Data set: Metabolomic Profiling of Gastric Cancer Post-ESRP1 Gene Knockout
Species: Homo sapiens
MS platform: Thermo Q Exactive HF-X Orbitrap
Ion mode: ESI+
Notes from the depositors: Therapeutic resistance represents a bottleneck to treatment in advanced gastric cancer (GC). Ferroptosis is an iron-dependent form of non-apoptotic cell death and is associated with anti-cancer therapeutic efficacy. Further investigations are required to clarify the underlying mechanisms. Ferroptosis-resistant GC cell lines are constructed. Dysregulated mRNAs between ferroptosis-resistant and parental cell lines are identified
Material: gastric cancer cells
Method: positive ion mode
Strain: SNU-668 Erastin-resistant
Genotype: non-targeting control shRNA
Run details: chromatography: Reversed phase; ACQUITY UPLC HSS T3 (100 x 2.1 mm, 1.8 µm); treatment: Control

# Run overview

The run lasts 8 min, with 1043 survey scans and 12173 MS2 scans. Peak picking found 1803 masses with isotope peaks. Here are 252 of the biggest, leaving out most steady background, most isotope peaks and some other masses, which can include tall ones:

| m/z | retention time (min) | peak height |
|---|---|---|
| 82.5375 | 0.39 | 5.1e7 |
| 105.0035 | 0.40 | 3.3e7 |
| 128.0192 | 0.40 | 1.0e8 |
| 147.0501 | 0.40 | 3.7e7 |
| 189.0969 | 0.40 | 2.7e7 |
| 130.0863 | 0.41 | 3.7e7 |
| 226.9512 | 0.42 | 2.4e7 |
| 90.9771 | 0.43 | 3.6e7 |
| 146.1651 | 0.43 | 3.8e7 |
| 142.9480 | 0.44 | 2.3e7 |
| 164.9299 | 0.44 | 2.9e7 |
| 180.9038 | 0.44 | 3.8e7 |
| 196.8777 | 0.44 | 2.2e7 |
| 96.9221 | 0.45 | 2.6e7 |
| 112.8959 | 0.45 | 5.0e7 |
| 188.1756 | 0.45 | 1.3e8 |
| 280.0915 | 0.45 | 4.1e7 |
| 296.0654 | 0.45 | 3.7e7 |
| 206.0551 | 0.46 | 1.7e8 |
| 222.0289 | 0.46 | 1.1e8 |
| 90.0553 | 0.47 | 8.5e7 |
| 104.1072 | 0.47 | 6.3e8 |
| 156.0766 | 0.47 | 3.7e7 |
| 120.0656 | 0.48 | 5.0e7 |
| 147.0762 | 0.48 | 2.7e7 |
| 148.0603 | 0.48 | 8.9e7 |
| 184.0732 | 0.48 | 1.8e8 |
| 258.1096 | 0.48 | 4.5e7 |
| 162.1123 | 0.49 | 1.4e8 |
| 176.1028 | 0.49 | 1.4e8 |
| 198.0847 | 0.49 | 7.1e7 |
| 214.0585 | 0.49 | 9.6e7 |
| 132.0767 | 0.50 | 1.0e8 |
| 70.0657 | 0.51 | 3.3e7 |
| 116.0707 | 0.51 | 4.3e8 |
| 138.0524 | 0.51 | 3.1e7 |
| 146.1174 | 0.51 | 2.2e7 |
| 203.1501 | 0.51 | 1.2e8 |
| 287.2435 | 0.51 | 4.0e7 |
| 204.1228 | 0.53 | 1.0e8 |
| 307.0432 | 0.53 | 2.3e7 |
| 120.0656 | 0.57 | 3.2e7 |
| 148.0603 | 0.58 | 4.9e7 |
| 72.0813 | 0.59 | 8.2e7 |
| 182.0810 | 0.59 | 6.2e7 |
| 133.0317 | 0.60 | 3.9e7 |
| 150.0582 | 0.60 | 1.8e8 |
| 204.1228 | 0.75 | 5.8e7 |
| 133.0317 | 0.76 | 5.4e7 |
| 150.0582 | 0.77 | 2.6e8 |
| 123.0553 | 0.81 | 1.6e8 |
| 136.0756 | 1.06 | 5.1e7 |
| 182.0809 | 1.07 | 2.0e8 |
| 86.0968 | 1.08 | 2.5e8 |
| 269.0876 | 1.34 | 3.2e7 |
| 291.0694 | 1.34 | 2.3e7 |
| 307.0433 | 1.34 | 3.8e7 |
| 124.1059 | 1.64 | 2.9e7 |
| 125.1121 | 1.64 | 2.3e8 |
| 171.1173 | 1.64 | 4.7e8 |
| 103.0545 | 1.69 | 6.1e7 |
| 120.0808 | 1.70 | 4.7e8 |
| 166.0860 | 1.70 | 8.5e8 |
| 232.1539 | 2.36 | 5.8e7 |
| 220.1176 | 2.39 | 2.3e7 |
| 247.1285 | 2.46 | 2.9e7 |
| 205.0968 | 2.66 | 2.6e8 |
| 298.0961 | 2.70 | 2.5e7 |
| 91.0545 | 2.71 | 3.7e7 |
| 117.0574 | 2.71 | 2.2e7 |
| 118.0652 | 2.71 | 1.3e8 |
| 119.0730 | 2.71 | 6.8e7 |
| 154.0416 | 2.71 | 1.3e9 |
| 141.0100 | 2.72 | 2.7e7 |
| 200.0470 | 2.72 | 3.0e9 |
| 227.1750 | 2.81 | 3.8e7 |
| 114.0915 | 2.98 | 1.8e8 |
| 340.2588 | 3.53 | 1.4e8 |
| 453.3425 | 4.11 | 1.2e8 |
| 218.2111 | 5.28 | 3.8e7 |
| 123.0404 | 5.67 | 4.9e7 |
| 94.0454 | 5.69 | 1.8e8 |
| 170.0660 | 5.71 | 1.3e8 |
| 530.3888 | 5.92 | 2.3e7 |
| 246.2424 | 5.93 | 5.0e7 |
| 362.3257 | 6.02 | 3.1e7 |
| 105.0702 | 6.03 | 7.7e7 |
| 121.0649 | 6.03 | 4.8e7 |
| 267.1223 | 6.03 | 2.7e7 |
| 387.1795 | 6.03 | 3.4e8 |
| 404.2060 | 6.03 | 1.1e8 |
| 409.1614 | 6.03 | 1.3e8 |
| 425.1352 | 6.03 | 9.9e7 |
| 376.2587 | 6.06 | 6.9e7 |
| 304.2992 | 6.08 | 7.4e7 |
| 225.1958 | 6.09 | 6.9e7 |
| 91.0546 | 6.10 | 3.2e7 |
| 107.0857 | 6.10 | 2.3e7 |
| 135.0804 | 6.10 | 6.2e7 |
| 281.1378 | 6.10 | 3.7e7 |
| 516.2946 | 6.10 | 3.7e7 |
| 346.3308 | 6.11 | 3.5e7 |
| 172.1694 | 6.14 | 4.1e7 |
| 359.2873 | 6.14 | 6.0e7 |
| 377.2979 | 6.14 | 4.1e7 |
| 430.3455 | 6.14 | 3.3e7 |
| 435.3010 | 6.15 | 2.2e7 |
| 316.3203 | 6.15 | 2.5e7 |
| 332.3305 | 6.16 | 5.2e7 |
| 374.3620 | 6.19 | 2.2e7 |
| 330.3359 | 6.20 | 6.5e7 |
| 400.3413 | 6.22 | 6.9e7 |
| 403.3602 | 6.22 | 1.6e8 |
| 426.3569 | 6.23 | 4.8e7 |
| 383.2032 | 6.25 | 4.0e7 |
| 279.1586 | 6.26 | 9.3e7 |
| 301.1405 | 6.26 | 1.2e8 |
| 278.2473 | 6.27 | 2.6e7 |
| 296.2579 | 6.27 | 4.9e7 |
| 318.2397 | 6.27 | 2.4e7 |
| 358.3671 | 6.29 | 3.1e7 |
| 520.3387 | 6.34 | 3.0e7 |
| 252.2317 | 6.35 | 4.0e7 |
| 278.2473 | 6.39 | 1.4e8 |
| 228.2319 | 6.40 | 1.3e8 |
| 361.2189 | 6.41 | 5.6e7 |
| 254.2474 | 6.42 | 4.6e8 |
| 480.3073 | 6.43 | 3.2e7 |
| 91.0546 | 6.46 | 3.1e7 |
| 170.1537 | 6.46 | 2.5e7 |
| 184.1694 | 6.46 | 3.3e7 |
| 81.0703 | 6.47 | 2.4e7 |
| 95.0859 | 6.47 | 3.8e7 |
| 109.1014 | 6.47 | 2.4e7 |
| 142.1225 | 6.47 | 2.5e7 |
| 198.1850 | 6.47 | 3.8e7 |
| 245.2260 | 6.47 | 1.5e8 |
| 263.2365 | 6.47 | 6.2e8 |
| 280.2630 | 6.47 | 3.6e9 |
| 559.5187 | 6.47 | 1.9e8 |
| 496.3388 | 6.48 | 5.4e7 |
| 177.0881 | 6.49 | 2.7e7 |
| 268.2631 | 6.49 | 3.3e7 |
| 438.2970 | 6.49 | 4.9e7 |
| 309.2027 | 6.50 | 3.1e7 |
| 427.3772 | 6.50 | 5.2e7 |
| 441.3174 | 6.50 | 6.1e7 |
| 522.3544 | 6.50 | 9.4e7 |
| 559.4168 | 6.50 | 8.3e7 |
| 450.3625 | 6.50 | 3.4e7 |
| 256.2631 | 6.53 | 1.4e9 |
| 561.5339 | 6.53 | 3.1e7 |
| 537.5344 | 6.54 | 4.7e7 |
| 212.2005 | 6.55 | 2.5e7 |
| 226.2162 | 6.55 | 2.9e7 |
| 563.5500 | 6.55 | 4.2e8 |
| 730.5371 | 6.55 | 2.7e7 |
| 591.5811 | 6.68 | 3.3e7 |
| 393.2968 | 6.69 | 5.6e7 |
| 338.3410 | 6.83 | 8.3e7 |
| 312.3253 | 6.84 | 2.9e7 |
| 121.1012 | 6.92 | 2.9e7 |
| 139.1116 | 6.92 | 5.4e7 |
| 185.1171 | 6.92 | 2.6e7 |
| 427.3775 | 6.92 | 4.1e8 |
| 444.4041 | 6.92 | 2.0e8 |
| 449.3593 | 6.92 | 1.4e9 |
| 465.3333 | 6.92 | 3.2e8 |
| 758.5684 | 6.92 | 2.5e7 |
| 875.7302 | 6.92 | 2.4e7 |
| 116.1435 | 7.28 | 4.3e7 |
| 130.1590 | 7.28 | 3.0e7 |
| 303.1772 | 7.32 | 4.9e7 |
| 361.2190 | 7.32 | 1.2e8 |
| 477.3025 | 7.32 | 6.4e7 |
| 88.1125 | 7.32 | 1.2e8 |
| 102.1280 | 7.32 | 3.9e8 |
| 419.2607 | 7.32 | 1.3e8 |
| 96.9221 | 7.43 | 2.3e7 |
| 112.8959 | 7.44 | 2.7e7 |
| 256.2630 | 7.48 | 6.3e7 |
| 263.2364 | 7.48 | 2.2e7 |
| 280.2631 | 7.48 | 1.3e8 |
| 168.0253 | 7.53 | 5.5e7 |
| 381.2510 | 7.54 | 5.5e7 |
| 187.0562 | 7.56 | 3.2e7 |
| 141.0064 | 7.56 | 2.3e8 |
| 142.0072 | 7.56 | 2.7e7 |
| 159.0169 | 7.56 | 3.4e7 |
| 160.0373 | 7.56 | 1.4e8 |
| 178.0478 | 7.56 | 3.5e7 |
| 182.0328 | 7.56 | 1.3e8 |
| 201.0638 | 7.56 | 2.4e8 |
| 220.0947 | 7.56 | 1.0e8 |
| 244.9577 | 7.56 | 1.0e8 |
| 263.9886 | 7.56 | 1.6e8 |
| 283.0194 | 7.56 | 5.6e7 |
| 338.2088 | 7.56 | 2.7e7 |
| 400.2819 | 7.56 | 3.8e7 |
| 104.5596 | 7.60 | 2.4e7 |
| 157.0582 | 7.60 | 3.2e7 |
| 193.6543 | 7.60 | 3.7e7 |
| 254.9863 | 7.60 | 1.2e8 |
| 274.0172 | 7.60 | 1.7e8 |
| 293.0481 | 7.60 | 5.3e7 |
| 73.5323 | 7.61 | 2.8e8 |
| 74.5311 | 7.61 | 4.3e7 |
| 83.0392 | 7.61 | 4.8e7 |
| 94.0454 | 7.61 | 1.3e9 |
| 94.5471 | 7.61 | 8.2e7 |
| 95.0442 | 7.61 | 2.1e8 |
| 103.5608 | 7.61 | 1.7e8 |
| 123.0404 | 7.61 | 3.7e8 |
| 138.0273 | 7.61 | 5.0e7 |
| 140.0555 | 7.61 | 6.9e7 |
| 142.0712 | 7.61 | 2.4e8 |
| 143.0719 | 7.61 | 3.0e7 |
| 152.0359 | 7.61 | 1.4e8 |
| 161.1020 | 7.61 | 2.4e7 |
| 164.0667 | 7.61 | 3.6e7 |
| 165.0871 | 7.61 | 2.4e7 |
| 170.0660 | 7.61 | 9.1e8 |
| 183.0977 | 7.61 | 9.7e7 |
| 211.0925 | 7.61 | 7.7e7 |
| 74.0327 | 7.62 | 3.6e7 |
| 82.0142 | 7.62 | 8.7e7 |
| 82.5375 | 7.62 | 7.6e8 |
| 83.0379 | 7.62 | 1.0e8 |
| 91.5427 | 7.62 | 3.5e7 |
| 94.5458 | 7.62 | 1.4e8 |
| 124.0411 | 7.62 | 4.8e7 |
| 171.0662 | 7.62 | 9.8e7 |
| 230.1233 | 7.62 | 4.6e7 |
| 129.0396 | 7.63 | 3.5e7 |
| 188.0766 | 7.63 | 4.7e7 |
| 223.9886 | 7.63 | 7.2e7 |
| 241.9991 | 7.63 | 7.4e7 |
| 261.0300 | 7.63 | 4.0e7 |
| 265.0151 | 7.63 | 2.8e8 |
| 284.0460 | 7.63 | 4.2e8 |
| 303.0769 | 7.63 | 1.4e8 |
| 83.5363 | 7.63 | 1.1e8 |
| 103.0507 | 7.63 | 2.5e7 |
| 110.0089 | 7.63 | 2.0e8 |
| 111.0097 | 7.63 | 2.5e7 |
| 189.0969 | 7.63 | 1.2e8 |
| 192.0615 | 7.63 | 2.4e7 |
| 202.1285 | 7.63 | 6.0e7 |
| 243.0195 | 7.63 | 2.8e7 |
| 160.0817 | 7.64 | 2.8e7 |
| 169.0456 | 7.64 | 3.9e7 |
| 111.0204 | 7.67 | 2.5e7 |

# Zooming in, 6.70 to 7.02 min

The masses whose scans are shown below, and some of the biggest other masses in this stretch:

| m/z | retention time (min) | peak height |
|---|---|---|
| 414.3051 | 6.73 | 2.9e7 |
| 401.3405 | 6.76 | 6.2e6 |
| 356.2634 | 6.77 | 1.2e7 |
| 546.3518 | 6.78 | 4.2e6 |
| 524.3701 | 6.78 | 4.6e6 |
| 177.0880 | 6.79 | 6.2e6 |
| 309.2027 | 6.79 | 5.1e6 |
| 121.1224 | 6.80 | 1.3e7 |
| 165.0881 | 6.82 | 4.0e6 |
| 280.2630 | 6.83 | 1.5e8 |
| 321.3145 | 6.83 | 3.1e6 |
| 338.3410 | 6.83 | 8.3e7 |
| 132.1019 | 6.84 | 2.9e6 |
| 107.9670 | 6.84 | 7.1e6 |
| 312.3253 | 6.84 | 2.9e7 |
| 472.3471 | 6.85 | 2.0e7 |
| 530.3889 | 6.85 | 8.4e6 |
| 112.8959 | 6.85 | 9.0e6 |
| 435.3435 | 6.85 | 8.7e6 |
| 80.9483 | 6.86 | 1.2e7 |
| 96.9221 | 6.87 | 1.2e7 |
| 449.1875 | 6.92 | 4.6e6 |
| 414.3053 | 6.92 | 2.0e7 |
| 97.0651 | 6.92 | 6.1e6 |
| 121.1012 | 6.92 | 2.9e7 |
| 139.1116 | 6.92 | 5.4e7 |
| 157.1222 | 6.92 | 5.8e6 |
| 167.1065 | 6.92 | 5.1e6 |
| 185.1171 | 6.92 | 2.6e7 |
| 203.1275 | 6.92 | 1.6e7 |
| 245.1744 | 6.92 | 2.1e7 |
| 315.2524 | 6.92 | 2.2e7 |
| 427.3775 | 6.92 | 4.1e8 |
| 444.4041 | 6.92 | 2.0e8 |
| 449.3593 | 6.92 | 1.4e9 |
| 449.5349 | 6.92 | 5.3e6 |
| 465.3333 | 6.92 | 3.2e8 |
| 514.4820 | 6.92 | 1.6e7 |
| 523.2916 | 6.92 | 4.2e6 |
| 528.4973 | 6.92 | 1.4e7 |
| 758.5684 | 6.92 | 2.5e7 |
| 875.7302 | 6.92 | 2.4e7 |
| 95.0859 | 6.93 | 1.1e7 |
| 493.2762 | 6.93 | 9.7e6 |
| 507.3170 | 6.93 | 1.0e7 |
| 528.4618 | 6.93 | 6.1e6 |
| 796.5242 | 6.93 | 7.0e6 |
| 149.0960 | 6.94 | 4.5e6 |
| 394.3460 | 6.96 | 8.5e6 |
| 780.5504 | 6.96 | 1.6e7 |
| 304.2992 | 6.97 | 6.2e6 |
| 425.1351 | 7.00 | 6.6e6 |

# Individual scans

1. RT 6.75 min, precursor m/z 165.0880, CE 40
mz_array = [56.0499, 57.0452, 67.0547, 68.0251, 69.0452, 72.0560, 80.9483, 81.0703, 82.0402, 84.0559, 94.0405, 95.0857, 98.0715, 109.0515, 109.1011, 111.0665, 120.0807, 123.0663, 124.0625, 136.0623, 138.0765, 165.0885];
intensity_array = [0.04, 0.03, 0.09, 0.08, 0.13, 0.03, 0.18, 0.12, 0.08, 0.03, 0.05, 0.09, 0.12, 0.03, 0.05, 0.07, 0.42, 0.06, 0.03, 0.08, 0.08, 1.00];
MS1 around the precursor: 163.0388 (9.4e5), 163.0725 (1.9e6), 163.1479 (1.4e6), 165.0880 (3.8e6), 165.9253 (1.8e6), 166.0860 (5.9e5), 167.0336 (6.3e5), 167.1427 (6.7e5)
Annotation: Tentative composition C6H9N6+. The call may need more than this one scan.

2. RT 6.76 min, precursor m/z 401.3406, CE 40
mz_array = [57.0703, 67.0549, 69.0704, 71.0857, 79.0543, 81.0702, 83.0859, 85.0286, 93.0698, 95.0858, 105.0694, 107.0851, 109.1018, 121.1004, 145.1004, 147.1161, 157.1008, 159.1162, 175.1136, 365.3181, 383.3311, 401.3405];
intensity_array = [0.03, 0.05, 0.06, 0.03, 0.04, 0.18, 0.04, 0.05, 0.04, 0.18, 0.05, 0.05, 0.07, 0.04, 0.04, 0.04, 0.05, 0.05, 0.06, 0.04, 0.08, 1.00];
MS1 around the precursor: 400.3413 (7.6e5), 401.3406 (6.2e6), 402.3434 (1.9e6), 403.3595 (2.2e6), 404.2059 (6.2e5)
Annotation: Composition C27H45O2+; not identified further. Confidence 1.00. Class: Steroids and steroid derivatives.
Assigned peaks:
- m/z 57.0703 C4H9+
- m/z 67.0549 C5H7+
- m/z 69.0704 C5H9+
- m/z 71.0857 C5H11+
- m/z 79.0543 C6H7+
- m/z 81.0702 C6H9+
- m/z 83.0859 C6H11+
- m/z 85.0286 C4H5O2+
- m/z 93.0698 C7H9+
- m/z 95.0858 C7H11+
- m/z 105.0694 C8H9+
- m/z 107.0851 C8H11+
- m/z 109.1018 C8H13+
- m/z 121.1004 C9H13+
- m/z 145.1004 C11H13+
- m/z 147.1161 C11H15+
- m/z 157.1008 C12H13+
- m/z 159.1162 C12H15+
- m/z 383.3311 C27H43O+
- m/z 401.3405 C27H45O2+ (precursor)

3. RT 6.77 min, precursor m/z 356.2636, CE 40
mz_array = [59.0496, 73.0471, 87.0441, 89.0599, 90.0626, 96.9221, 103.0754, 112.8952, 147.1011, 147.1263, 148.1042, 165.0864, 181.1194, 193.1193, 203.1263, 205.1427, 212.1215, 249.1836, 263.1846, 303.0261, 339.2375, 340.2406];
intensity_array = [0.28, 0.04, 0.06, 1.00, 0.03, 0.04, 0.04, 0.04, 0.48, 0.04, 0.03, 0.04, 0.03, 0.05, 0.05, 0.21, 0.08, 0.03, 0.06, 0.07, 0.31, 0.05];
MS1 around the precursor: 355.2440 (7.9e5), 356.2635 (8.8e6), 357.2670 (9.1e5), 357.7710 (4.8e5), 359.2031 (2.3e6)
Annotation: Likely formula C16H34O7 ([M+NH4]+, ion C16H38NO7+). Confidence 0.96. Class: Organooxygen compounds.
Assigned peaks:
- m/z 59.0496 C3H7O+
- m/z 87.0441 C4H7O2+
- m/z 89.0599 C4H9O2+
- m/z 103.0754 C5H11O2+
- m/z 147.1011 C7H15O3+
- m/z 263.1846 C13H27O5+
- m/z 339.2375 C16H35O7+
Possible structures for C16H34O7 [M+NH4]+ (probability):
- CC(O)COC(C)COC(C)COC(C)COCCOCCO, p=0.15
- OCCCOCCCOCCCOCCCOCCOCCO (in silico), p=0.04
- something else, p=0.81

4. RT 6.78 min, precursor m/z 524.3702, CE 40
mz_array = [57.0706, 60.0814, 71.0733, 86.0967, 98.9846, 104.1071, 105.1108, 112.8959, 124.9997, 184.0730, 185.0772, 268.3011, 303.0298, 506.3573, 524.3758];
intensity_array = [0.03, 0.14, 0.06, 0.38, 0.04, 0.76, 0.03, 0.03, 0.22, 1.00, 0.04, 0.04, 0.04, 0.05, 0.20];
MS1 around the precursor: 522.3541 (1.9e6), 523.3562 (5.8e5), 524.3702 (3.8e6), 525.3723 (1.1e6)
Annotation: [M+H]+ of LPC 18:0, C26H54NO7P (rule-based lipid annotation).
Assigned peaks:
- m/z 60.0814 C3H10N+
- m/z 86.0967 C5H12N+
- m/z 104.1071 C5H14NO+
- m/z 124.9997 C2H6O4P+
- m/z 184.0730 C5H15NO4P+
- m/z 524.3758 C26H55NO7P+ (precursor)

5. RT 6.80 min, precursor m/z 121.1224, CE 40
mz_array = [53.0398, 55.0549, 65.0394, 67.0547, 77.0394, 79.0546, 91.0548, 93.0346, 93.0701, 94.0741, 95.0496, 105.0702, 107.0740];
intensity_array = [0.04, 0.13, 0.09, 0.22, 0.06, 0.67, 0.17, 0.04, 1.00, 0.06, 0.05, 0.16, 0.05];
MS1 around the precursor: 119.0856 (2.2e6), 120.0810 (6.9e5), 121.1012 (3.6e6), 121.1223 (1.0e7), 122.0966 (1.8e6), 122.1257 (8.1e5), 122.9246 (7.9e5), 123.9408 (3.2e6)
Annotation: No formula scored well. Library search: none.

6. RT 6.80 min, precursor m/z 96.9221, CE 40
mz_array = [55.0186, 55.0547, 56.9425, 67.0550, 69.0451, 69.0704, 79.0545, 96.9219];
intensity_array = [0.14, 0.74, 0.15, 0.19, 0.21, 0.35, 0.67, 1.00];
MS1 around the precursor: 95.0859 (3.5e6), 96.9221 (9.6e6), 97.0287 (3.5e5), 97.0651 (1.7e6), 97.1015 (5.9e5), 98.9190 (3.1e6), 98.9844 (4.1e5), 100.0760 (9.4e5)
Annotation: No formula scored well. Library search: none.

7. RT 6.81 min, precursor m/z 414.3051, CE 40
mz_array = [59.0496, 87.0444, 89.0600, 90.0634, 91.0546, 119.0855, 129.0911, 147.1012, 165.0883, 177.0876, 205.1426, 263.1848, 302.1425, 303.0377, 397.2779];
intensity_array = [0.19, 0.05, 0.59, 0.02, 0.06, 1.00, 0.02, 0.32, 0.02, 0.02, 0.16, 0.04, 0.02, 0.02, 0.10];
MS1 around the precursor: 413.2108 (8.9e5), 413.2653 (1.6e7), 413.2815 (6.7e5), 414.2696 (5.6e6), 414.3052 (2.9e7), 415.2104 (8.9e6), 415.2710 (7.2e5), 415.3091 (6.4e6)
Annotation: Likely formula C19H40O8 ([M+NH4]+, ion C19H44NO8+). Confidence 0.77.
Assigned peaks:
- m/z 59.0496 C3H7O+
- m/z 87.0444 C4H7O2+
- m/z 89.0600 C4H9O2+
- m/z 91.0546 C7H7+
- m/z 119.0855 C9H11+
- m/z 147.1012 C7H15O3+
- m/z 205.1426 C10H21O4+

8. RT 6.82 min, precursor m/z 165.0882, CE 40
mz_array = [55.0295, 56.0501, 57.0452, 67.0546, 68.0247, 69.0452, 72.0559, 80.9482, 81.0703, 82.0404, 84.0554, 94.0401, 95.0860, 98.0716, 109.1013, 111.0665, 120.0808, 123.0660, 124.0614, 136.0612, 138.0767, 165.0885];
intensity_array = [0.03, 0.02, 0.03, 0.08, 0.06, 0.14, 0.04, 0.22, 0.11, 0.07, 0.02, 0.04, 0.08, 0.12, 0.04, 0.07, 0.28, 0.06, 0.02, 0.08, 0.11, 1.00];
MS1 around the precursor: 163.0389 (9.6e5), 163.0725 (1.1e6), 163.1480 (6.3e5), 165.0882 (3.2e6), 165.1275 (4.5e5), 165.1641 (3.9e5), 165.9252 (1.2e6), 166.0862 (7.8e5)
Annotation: Tentative composition C6H9N6+. The call may need more than this one scan. Confidence 0.83.
Assigned peaks:
- m/z 55.0295 C2H3N2+
- m/z 56.0501 C3H6N+
- m/z 57.0452 C2H5N2+
- m/z 69.0452 C3H5N2+
- m/z 82.0404 C3H4N3+
- m/z 84.0554 C3H6N3+
- m/z 94.0401 C4H4N3+
- m/z 98.0716 C4H8N3+
- m/z 111.0665 C4H7N4+
- m/z 123.0660 C5H7N4+
- m/z 136.0612 C5H6N5+
- m/z 138.0767 C5H8N5+
- m/z 165.0885 C6H9N6+ (precursor)

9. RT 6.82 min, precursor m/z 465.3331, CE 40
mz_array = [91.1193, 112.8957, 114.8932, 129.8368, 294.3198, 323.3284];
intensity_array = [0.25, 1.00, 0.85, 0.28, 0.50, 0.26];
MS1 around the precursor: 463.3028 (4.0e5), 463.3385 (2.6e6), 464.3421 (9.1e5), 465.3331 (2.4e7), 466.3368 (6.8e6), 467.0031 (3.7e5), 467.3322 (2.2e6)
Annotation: Composition C26H50KO4+; not identified further. Another ion of the same compound would help confirm this.

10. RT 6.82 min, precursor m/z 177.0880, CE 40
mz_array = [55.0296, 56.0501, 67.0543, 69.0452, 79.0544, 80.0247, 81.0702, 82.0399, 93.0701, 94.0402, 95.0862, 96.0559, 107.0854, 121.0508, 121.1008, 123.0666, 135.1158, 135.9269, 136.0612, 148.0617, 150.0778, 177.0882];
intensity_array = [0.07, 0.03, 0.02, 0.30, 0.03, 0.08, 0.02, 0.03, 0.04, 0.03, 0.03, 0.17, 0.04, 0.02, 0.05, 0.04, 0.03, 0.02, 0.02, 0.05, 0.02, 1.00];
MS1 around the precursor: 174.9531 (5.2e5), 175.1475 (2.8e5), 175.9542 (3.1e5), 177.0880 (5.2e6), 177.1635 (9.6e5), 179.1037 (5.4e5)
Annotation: Likely formula C7H8N6 ([M+H]+, ion C7H9N6+). Confidence 0.79.
Assigned peaks:
- m/z 55.0296 C2H3N2+
- m/z 56.0501 C3H6N+
- m/z 69.0452 C3H5N2+
- m/z 80.0247 C3H2N3+
- m/z 82.0399 C3H4N3+
- m/z 94.0402 C4H4N3+
- m/z 96.0559 C4H6N3+
- m/z 121.0508 C5H5N4+
- m/z 123.0666 C5H7N4+
- m/z 136.0612 C5H6N5+
- m/z 148.0617 C6H6N5+
- m/z 150.0778 C6H8N5+
- m/z 177.0882 C7H9N6+ (precursor)

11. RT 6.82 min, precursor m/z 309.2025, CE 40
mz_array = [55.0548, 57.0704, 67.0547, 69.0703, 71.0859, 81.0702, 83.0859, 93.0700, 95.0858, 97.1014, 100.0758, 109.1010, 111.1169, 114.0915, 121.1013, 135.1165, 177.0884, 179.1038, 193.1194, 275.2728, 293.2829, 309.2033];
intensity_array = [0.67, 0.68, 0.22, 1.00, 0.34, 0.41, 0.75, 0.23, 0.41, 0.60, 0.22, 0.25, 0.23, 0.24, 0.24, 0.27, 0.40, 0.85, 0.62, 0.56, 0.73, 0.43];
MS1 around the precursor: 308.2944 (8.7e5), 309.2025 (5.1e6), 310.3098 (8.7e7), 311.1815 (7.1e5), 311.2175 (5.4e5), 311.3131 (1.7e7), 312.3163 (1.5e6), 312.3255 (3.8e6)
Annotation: By mass alone: 114.0915 C6H12NO+, 111.1169 C8H15+, 109.1010 C8H13+, 100.0758 C5H10NO+, 97.1014 C7H13+, 95.0858 C7H11+, 93.0700 C7H9+, 83.0859 C6H11+, 81.0702 C6H9+, 71.0859 C5H11+, 69.0703 C5H9+, 67.0547 C5H7+, 57.0704 C4H9+, 55.0548 C4H7+. No formula scored well. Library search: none.

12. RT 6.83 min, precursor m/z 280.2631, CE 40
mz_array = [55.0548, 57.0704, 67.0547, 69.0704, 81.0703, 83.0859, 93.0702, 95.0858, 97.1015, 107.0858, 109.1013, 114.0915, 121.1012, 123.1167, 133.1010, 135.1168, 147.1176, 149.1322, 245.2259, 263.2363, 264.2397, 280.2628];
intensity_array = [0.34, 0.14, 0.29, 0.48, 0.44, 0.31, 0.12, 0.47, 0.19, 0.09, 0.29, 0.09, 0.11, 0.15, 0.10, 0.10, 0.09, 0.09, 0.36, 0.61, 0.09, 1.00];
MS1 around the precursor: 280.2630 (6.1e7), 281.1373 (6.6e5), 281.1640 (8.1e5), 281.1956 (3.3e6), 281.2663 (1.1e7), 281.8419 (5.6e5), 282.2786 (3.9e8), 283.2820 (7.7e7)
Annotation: A weak lead: FA 18:2 amide, C18H33NO, [M+H]+. Confidence 0.66.
Assigned peaks:
- m/z 55.0548 C4H7+
- m/z 57.0704 C4H9+
- m/z 67.0547 C5H7+
- m/z 69.0704 C5H9+
- m/z 81.0703 C6H9+
- m/z 83.0859 C6H11+
- m/z 93.0702 C7H9+
- m/z 95.0858 C7H11+
- m/z 97.1015 C7H13+
- m/z 107.0858 C8H11+
- m/z 109.1013 C8H13+
- m/z 114.0915 C6H12NO+
- m/z 121.1012 C9H13+
- m/z 123.1167 C9H15+
- m/z 133.1010 C10H13+
- m/z 135.1168 C10H15+
- m/z 147.1176 C11H15+
- m/z 149.1322 C11H17+
- m/z 245.2259 C18H29+
- m/z 263.2363 C18H31O+
- m/z 280.2628 C18H34NO+ (precursor)

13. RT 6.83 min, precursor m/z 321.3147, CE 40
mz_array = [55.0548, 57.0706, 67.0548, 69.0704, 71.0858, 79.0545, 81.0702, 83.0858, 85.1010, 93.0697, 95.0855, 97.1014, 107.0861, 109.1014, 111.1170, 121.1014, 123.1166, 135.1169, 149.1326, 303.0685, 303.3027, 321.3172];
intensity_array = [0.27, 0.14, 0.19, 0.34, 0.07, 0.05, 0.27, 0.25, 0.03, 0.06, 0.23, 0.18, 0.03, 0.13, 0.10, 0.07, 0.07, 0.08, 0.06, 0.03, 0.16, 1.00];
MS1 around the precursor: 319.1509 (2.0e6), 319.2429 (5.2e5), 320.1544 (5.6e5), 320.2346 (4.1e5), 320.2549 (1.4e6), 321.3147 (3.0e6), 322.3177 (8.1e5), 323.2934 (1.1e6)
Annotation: Composition C22H41O+; not identified further. Confidence 1.00. Class: Fatty Acyls.
Assigned peaks:
- m/z 55.0548 C4H7+
- m/z 57.0706 C4H9+
- m/z 67.0548 C5H7+
- m/z 69.0704 C5H9+
- m/z 71.0858 C5H11+
- m/z 79.0545 C6H7+
- m/z 81.0702 C6H9+
- m/z 83.0858 C6H11+
- m/z 85.1010 C6H13+
- m/z 93.0697 C7H9+
- m/z 95.0855 C7H11+
- m/z 97.1014 C7H13+
- m/z 107.0861 C8H11+
- m/z 109.1014 C8H13+
- m/z 111.1170 C8H15+
- m/z 121.1014 C9H13+
- m/z 123.1166 C9H15+
- m/z 135.1169 C10H15+
- m/z 149.1326 C11H17+
- m/z 321.3172 C22H41O+ (precursor)

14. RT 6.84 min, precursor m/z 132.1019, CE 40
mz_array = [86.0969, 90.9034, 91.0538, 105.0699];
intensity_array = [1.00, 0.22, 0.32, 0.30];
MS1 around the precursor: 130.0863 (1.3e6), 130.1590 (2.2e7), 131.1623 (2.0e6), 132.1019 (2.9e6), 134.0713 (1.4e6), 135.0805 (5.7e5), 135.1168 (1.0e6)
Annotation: Likely formula C6H13NO2 ([M+H]+, ion C6H14NO2+). Confidence 0.79. Class: Carboxylic acids and derivatives.
Assigned peaks:
- m/z 86.0969 C5H12N+
Possible structures for C6H13NO2 [M+H]+ (probability):
- Leucine, CC(C)CC(N)C(=O)O, p=0.27
- Isoleucine, CCC(C)C(N)C(=O)O, p=0.04
- something else, p=0.69

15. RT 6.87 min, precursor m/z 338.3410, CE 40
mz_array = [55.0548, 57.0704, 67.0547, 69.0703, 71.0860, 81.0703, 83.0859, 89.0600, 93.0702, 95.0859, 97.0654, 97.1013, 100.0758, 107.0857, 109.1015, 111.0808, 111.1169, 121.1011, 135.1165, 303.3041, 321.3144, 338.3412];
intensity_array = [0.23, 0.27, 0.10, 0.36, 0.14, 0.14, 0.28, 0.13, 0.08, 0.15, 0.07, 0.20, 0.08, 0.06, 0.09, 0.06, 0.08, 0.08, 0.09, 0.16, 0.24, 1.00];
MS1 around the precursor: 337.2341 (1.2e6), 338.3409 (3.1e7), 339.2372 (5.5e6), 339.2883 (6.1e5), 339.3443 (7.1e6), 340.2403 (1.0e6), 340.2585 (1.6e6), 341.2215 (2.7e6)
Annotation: Composition C22H44NO+; not identified further. Confidence 1.00. Class: Fatty Acyls.
Assigned peaks:
- m/z 55.0548 C4H7+
- m/z 57.0704 C4H9+
- m/z 67.0547 C5H7+
- m/z 69.0703 C5H9+
- m/z 71.0860 C5H11+
- m/z 81.0703 C6H9+
- m/z 83.0859 C6H11+
- m/z 93.0702 C7H9+
- m/z 95.0859 C7H11+
- m/z 97.0654 C6H9O+
- m/z 97.1013 C7H13+
- m/z 100.0758 C5H10NO+
- m/z 107.0857 C8H11+
- m/z 109.1015 C8H13+
- m/z 111.0808 C7H11O+
- m/z 111.1169 C8H15+
- m/z 121.1011 C9H13+
- m/z 135.1165 C10H15+
- m/z 303.3041 C22H39+
- m/z 321.3144 C22H41O+
- m/z 338.3412 C22H44NO+ (precursor)

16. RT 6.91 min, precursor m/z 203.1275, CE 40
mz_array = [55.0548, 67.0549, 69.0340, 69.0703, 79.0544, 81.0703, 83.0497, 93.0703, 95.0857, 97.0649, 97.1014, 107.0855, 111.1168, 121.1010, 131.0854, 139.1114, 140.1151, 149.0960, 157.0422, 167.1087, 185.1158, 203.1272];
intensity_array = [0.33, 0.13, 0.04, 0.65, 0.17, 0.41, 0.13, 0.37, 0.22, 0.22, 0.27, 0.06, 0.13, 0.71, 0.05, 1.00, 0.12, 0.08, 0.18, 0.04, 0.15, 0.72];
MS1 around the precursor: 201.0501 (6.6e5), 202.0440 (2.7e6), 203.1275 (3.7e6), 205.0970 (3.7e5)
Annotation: [M+H]+ of Sebacic acid (C10H18O4); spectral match. O=C(O)CCCCCCCCC(=O)O In shorthand, FA 10:1;O2. (Lipids and lipid-like molecules > Fatty Acyls).
Assigned peaks:
- m/z 55.0548 C4H7+
- m/z 67.0549 C5H7+
- m/z 69.0703 C5H9+
- m/z 79.0544 C6H7+
- m/z 81.0703 C6H9+
- m/z 83.0497 C5H7O+
- m/z 93.0703 C7H9+
- m/z 95.0857 C7H11+
- m/z 97.0649 C6H9O+
- m/z 97.1014 C7H13+
- m/z 107.0855 C8H11+
- m/z 111.1168 C8H15+
- m/z 121.1010 C9H13+
- m/z 131.0854 C10H11+
- m/z 139.1114 C9H15O+
- m/z 149.0960 C10H13O+
- m/z 203.1272 C10H19O4+ (precursor)

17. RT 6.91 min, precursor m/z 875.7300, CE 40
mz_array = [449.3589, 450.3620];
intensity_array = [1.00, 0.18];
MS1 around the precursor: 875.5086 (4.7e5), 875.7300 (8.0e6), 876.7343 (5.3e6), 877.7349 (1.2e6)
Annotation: Appears at about the same time as scan 9, and together they fit one molecule, C26H50O4, as [M+K]+ there and [2M+Na]+ here. So this ion is probably C52H100NaO8+.
Assigned peaks:
- m/z 449.3589 C26H50NaO4+

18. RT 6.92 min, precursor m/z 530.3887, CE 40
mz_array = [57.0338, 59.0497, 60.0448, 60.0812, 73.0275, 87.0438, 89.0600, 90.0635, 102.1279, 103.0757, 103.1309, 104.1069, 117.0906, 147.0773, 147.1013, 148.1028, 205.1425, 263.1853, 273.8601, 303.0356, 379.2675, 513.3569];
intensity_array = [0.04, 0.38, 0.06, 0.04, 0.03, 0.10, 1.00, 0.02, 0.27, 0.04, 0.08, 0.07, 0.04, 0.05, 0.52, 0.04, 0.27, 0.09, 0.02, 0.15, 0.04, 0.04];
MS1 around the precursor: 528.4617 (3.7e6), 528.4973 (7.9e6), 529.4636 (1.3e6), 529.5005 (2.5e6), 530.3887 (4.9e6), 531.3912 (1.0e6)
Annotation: Composition C25H56NO10+; not identified further. Confidence 0.97.
Assigned peaks:
- m/z 59.0497 C3H7O+
- m/z 87.0438 C4H7O2+
- m/z 89.0600 C4H9O2+
- m/z 117.0906 C6H13O2+
- m/z 147.1013 C7H15O3+
- m/z 263.1853 C13H27O5+

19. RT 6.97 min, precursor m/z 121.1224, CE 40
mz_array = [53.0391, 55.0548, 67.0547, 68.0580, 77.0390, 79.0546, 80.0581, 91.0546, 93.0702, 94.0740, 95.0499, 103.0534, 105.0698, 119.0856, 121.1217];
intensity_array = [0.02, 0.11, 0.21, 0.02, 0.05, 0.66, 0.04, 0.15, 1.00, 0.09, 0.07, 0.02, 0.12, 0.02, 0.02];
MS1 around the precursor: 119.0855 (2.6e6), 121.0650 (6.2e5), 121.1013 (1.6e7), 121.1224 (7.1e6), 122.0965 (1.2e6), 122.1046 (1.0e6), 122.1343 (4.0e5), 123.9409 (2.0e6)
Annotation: No formula scored well. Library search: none. The spectrum may be mixed.

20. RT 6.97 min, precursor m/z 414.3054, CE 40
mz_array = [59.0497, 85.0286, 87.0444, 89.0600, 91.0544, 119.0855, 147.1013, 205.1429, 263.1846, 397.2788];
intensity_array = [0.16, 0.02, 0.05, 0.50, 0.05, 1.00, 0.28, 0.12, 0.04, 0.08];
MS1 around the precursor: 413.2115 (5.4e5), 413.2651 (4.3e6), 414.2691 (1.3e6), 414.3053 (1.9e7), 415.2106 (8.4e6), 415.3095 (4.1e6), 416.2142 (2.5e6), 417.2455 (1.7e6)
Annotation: Likely formula C19H40O8 ([M+NH4]+, ion C19H44NO8+). Confidence 0.77.
Assigned peaks:
- m/z 59.0497 C3H7O+
- m/z 87.0444 C4H7O2+
- m/z 89.0600 C4H9O2+
- m/z 91.0544 C7H7+
- m/z 119.0855 C9H11+
- m/z 147.1013 C7H15O3+
- m/z 205.1429 C10H21O4+
- m/z 397.2788 C19H41O8+

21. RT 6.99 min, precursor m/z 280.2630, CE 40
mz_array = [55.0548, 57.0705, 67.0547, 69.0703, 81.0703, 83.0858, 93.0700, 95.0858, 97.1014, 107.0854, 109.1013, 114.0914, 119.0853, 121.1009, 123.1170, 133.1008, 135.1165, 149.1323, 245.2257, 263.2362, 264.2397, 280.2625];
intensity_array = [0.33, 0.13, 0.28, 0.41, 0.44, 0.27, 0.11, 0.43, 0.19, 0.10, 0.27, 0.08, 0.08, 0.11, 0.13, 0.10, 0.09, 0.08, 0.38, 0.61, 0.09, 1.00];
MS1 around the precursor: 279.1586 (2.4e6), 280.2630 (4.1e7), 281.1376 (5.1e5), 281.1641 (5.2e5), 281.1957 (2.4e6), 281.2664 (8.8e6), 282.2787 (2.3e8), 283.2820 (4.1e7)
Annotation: A weak lead: FA 18:2 amide, C18H33NO, [M+H]+. Confidence 0.66.
Assigned peaks:
- m/z 55.0548 C4H7+
- m/z 57.0705 C4H9+
- m/z 67.0547 C5H7+
- m/z 69.0703 C5H9+
- m/z 81.0703 C6H9+
- m/z 83.0858 C6H11+
- m/z 93.0700 C7H9+
- m/z 95.0858 C7H11+
- m/z 97.1014 C7H13+
- m/z 107.0854 C8H11+
- m/z 109.1013 C8H13+
- m/z 114.0914 C6H12NO+
- m/z 119.0853 C9H11+
- m/z 121.1009 C9H13+
- m/z 123.1170 C9H15+
- m/z 133.1008 C10H13+
- m/z 135.1165 C10H15+
- m/z 149.1323 C11H17+
- m/z 245.2257 C18H29+
- m/z 263.2362 C18H31O+
- m/z 280.2625 C18H34NO+ (precursor)

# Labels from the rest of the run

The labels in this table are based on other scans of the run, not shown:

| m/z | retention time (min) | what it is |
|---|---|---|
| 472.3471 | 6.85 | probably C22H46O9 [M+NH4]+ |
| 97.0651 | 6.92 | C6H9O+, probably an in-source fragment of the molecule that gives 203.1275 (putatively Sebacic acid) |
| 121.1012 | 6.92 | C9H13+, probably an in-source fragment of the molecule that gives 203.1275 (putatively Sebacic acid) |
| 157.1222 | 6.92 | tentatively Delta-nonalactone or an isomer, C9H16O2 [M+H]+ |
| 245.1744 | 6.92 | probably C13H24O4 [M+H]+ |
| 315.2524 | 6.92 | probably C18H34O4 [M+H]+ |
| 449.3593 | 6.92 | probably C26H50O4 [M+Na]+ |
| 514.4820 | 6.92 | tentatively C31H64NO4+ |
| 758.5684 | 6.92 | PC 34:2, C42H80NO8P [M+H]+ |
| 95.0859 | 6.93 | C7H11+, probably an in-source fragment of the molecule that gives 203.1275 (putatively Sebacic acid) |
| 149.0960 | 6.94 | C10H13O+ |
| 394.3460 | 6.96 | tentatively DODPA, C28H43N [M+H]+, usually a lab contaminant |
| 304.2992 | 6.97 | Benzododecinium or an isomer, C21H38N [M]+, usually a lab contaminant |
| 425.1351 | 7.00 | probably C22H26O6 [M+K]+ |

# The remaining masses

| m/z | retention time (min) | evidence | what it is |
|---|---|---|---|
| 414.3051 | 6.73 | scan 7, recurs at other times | probably C19H40O8 [M+NH4]+ (perhaps background, or a peak's tail) |
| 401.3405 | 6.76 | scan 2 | C27H45O2+ |
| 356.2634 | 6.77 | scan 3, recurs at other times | probably C16H34O7 [M+NH4]+ (perhaps background, or a peak's tail) |
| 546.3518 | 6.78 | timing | probably [M+Na]+ of the molecule that gives 524.3701 (LPC 18:0) |
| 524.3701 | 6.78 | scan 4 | LPC 18:0, C26H54NO7P [M+H]+ |
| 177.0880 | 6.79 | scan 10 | probably C7H8N6 [M+H]+ |
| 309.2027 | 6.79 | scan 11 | no label |
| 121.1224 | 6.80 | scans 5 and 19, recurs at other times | no label (perhaps background, or a peak's tail) |
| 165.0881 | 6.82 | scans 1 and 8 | tentatively C6H9N6+ |
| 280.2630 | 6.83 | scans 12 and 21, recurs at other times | tentatively FA 18:2 amide, C18H33NO [M+H]+ (perhaps background, or a peak's tail) |
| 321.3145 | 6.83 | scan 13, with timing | C22H41O+, probably an in-source fragment of the molecule that gives 338.3410 (C22H44NO+) |
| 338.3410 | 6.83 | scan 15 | C22H44NO+ |
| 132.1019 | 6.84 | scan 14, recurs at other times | probably C6H13NO2 [M+H]+ (perhaps background, or a peak's tail) |
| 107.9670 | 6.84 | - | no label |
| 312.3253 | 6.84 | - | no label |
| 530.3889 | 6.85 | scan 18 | C25H56NO10+ |
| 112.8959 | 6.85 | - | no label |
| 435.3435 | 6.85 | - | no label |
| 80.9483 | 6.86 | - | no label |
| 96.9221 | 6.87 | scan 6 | no label |
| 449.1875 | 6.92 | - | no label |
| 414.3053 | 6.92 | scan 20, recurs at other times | probably C19H40O8 [M+NH4]+ (perhaps background, or a peak's tail) |
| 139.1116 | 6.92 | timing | probably [M+H-H2O]+ of the molecule that gives 157.1222 (tentatively Delta-nonalactone or an isomer) |
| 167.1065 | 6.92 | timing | probably [M+H-2H2O]+ of the molecule that gives 203.1275 (putatively Sebacic acid) |
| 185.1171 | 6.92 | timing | probably [M+H-H2O]+ of the molecule that gives 203.1275 (putatively Sebacic acid) |
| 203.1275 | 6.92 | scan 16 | putatively Sebacic acid, C10H18O4 [M+H]+ |
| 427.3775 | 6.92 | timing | probably [M+H]+ of the molecule that gives 449.3593 (C26H50O4) |
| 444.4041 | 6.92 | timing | probably [M+NH4]+ of the molecule that gives 449.3593 (C26H50O4) |
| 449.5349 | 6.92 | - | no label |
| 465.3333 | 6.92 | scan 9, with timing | probably [M+K]+ of the molecule that gives 449.3593 (C26H50O4) |
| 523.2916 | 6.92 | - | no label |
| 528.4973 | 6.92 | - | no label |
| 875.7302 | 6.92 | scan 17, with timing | probably [2M+Na]+ of the molecule that gives 449.3593 (C26H50O4) |
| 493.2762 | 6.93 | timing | probably [M+K]+ of the molecule that gives 472.3471 (C22H46O9) |
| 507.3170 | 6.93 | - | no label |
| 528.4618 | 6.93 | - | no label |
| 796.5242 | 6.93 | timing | probably [M+K]+ of the molecule that gives 758.5684 (PC 34:2) |
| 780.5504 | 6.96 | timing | probably [M+Na]+ of the molecule that gives 758.5684 (PC 34:2) |

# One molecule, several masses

- At 6.78 min, 2 masses probably come from one molecule, LPC 18:0 (C26H54NO7P): 524.3701 [M+H]+ and 546.3518 [M+Na]+.
- At 6.85 min, 2 masses probably come from one molecule, C22H46O9: 472.3471 [M+NH4]+ and 493.2762 [M+K]+.
- At 6.92 min, 6 masses probably come from one molecule, putatively Sebacic acid (C10H18O4): 203.1275 [M+H]+, 185.1171 [M+H-H2O]+, 167.1065 [M+H-2H2O]+, 95.0859 fragment, 97.0651 fragment and 121.1012 fragment.
- At 6.92 min, 3 masses probably come from one molecule, PC 34:2 (C42H80NO8P): 758.5684 [M+H]+, 780.5504 [M+Na]+ and 796.5242 [M+K]+.
- At 6.92 min, 2 masses probably come from one molecule, tentatively Delta-nonalactone or an isomer (C9H16O2): 157.1222 [M+H]+ and 139.1116 [M+H-H2O]+.
- At 6.92 min, 5 masses probably come from one molecule, C26H50O4: 449.3593 [M+Na]+, 427.3775 [M+H]+, 444.4041 [M+NH4]+, 465.3333 [M+K]+ and 875.7302 [2M+Na]+.